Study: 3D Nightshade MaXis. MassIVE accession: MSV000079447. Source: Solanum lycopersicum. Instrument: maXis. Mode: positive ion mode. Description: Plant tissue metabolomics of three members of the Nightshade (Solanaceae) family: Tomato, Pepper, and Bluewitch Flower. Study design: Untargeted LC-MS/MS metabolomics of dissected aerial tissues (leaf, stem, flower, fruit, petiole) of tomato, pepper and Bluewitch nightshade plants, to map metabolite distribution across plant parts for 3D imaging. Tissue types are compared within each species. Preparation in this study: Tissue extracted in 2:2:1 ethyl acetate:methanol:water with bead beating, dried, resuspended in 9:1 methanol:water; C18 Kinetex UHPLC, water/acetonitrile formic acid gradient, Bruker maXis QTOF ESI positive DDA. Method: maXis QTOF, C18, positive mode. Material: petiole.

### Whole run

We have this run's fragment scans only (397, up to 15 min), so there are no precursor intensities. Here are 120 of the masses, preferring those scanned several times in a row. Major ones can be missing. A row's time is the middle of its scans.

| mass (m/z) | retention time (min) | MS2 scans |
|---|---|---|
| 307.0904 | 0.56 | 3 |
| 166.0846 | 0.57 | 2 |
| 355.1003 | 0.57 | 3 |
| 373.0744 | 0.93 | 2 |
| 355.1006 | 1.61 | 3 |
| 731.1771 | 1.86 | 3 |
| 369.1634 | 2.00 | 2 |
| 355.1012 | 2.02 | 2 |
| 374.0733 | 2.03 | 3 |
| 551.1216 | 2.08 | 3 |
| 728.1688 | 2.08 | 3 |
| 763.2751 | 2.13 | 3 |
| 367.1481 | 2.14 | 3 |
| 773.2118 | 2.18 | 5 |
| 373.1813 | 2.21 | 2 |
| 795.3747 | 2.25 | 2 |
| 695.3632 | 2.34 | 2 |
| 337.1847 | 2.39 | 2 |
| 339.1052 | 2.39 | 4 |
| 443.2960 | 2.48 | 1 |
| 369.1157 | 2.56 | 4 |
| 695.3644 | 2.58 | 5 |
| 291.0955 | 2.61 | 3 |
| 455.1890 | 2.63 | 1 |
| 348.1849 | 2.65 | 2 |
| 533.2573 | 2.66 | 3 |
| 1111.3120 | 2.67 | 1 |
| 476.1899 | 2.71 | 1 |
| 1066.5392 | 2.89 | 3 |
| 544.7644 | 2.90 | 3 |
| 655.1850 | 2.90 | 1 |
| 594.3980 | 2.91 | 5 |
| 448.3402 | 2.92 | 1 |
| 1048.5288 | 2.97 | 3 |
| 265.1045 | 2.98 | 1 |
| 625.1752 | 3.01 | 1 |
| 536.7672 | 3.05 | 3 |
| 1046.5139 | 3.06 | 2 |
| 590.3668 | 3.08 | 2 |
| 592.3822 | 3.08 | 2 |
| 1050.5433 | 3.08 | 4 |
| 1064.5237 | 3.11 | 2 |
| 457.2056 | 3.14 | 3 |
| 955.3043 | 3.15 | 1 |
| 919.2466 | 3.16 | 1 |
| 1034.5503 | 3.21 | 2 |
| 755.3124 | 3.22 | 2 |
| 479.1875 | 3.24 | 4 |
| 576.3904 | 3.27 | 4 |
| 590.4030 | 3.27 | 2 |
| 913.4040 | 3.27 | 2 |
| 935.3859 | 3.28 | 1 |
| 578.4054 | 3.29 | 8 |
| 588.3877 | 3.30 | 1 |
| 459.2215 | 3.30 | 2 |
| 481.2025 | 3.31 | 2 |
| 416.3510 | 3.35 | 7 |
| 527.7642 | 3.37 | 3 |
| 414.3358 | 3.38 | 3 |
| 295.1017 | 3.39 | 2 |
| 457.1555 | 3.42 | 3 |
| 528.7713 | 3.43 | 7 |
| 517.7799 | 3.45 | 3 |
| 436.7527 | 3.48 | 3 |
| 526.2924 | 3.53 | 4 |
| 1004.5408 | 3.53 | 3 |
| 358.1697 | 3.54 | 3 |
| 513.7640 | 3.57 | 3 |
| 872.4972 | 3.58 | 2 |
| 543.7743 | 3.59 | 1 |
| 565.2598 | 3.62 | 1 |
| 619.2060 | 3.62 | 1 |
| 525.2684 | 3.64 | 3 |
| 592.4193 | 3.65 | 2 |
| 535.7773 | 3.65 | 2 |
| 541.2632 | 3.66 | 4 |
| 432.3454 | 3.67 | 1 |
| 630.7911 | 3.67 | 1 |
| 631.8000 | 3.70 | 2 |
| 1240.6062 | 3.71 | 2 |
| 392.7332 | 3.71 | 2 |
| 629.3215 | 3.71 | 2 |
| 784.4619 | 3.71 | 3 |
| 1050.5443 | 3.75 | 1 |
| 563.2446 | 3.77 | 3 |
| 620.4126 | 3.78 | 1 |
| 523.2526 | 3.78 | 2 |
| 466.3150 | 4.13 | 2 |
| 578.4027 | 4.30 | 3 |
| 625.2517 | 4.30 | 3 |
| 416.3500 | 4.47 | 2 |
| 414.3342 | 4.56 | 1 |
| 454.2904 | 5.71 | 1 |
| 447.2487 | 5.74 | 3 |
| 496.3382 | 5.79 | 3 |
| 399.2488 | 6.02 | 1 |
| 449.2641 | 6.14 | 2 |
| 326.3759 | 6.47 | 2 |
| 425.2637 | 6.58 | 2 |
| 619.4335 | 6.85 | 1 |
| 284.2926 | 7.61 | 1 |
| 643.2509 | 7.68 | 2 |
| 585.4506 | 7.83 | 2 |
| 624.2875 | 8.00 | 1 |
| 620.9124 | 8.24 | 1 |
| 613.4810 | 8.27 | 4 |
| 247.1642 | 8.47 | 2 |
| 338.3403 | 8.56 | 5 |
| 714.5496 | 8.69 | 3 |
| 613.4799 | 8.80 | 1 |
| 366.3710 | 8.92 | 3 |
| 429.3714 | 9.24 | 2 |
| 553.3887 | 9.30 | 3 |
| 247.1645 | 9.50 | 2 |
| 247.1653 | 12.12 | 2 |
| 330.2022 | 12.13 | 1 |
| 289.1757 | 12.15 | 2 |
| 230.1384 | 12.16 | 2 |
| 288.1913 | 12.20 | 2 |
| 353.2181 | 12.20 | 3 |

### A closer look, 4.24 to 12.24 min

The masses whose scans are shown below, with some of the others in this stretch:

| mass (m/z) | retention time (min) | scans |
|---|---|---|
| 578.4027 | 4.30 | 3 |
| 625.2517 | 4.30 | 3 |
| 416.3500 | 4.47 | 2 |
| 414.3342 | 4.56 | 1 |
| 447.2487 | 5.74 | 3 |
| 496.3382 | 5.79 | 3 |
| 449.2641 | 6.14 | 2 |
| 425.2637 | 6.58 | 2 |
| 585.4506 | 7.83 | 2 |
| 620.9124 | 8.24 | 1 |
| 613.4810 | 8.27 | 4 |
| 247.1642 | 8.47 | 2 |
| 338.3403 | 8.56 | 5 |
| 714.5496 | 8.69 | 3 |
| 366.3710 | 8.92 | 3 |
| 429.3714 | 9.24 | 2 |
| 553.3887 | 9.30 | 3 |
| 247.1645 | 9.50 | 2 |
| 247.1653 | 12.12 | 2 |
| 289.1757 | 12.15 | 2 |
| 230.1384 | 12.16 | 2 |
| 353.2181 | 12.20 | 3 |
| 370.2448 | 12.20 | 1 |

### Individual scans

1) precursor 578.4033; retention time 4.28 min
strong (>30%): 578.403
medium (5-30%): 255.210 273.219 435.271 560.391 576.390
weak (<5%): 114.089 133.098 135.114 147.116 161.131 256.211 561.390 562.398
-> [M+H]+ of C33H55NO7; a weak lead is CC1CCC2(NC1)OC1CC3C4CCC5CC(OC6OC(CO)C(O)C(O)C6O)CCC5(C)C4CCC3(C)C1C2C or something close to it. Estimated probability 0.52.
Peaks: 147.116 C11H15+; 161.131 C12H17+; 255.210 C19H27+; 273.219 C19H29O+; 435.271 C25H39O6+; 560.391 C33H54NO6+; 578.403 C33H56NO7+ (precursor)
Chance of each structure for C33H55NO7 [M+H]+: 0.38 CC1CCC2(NC1)OC1CC3C4CCC5CC(OC6OC(CO)C(O)C(O)C6O)CCC5(C)C4CCC3(C)C1C2C; 0.06 Capsicastrine, CC1CCC(C(C)C2C(O)CC3C4CC=C5CC(OC6OC(CO)C(O)C(O)C6O)CCC5(C)C4CCC32C)NC1; 0.56 not listed

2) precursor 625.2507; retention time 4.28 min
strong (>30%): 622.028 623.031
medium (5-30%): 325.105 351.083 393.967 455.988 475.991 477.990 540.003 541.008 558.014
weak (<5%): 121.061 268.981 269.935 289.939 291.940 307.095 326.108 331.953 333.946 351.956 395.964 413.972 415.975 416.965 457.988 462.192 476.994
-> Composition C36H37N2O8+; not identified further. Some main peaks are unassigned, so the spectrum may be mixed.

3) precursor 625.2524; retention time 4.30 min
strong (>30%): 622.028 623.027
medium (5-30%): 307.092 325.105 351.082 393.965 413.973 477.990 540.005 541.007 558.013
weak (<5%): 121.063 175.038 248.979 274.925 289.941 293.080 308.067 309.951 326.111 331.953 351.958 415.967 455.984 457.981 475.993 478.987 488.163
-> Tentative composition C36H37N2O8+. Some main peaks are unassigned, so the spectrum may be mixed.

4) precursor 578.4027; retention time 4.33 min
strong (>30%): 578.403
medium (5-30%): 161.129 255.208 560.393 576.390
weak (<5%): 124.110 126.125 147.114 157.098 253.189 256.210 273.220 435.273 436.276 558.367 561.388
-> Likely formula C33H55NO7 ([M+H]+, ion C33H56NO7+). Estimated probability 0.90. Class: Steroids and steroid derivatives. This scan alone may not settle the call.
Peaks: 124.110 C8H14N+; 147.114 C11H15+; 255.208 C19H27+; 273.220 C19H29O+; 436.276 C25H40O6+•; 560.393 C33H54NO6+; 578.403 C33H56NO7+ (precursor)
Chance of each structure for C33H55NO7 [M+H]+: 0.41 CC1CCC2(NC1)OC1CC3C4CCC5CC(OC6OC(CO)C(O)C(O)C6O)CCC5(C)C4CCC3(C)C1C2C; 0.04 Capsicastrine, CC1CCC(C(C)C2C(O)CC3C4CC=C5CC(OC6OC(CO)C(O)C(O)C6O)CCC5(C)C4CCC32C)NC1; 0.55 not listed

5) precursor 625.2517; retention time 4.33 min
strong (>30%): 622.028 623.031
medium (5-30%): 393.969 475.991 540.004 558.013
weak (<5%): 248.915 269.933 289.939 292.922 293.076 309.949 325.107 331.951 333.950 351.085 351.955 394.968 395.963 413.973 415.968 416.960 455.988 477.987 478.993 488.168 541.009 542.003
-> Tentative composition C36H37N2O8+. Some main peaks are unassigned, so the spectrum may be mixed.

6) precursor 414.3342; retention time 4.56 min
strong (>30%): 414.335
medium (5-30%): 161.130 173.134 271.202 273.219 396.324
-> [M+H]+ of C27H43NO2; a weak lead is Solasodine, CC1CCC2(NC1)OC1CC3C4CC=C5CC(O)CCC5(C)C4CCC3(C)C1C2C or something close to it. Estimated probability 0.52. Class: Steroids and steroid derivatives.
Peaks: 161.130 C12H17+; 271.202 C19H27O+; 273.219 C19H29O+; 396.324 C27H42NO+; 414.335 C27H44NO2+ (precursor)
Chance of each structure for C27H43NO2 [M+H]+: 0.41 Solasodine, CC1CCC2(NC1)OC1CC3C4CC=C5CC(O)CCC5(C)C4CCC3(C)C1C2C; 0.08 5alpha-Spirosolan-3-on, CC1CCC2(NC1)OC1CC3C4CCC5CC(=O)CCC5(C)C4CCC3(C)C1C2C; 0.05 CC1CCC2(NC1)OC1CC3C4C=CC5CC(O)CCC5(C)C4CCC3(C)C1C2C; 0.05 CC1CCC2(NC1)OC1CC3C4CCC5CC(O)=CCC5(C)C4CCC3(C)C1C2C; 0.04 CC1CCNC2(C1)OC1CC3C4CC=C5CC(O)CCC5(C)C4CCC3(C)C1C2C; 0.37 not listed

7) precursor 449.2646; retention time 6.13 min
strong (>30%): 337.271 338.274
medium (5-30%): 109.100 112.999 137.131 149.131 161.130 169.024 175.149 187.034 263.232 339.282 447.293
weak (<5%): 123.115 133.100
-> [M+H]+ of C22H41O7P; a weak lead is CCCCCC=CCC=CCCCCCCCC(=O)OCC(O)COP(=O)(O)OC or something close to it. Estimated probability 0.59.
Peaks: 109.100 C8H13+; 112.999 CH6O4P+; 123.115 C9H15+; 133.100 C10H13+; 137.131 C10H17+; 149.131 C11H17+; 161.130 C12H17+; 169.024 C4H10O5P+; 187.034 C4H12O6P+; 337.271 C21H37O3+

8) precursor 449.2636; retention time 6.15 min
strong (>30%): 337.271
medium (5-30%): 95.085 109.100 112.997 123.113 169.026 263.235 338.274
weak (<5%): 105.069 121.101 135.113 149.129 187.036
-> [M+H]+ of C22H41O7P; a weak lead is CCCCCC=CCC=CCCCCCCCC(=O)OCC(O)COP(=O)(O)OC or something close to it. Estimated probability 0.60. Class: Glycerophospholipids.
Peaks: 95.085 C7H11+; 109.100 C8H13+; 187.036 C11H7O3+; 263.235 C18H31O+; 337.271 C21H37O3+

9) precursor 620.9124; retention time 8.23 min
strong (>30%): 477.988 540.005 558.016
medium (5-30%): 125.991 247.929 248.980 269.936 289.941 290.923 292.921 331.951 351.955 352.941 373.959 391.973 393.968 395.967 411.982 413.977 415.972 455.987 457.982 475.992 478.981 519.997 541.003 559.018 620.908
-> Likely inorganic or metal-containing ion. Estimated probability 0.80.

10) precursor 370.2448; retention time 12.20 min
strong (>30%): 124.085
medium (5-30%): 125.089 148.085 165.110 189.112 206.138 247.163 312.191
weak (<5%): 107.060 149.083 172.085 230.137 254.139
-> No formula scored well. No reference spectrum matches.

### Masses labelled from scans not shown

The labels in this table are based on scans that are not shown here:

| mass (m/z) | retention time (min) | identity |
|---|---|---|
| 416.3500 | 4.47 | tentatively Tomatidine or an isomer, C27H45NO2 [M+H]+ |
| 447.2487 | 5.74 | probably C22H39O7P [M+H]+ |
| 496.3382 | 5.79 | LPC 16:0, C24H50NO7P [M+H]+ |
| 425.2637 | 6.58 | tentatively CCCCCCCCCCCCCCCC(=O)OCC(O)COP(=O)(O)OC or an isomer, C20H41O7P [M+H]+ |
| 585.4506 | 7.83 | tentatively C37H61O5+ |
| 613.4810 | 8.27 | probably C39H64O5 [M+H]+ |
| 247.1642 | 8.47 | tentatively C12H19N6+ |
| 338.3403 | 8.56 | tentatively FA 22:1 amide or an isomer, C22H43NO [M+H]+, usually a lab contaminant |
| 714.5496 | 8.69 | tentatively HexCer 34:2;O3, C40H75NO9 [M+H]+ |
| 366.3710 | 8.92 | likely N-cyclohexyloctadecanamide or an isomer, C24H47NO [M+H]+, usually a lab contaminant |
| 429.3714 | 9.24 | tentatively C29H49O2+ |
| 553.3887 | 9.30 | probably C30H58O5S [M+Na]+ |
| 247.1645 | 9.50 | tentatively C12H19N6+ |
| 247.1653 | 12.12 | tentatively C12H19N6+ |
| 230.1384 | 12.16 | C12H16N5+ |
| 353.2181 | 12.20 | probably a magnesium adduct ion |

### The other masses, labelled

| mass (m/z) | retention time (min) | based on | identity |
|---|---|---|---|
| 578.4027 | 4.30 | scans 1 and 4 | tentatively CC1CCC2(NC1)OC1CC3C4CCC5CC(OC6OC(CO)C(O)C(O)C6O)CCC5(C)C4CCC3(C)C1C2C or an isomer, C33H55NO7 [M+H]+ |
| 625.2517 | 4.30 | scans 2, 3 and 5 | probably C36H37N2O8+ (the spectrum may be mixed) |
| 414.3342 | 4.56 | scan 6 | tentatively Solasodine or an isomer, C27H43NO2 [M+H]+ |
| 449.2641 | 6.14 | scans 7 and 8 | tentatively CCCCCC=CCC=CCCCCCCCC(=O)OCC(O)COP(=O)(O)OC or an isomer, C22H41O7P [M+H]+ |
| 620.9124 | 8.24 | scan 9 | probably an inorganic or metal-containing ion |
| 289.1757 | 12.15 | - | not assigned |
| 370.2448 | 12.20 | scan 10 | not assigned |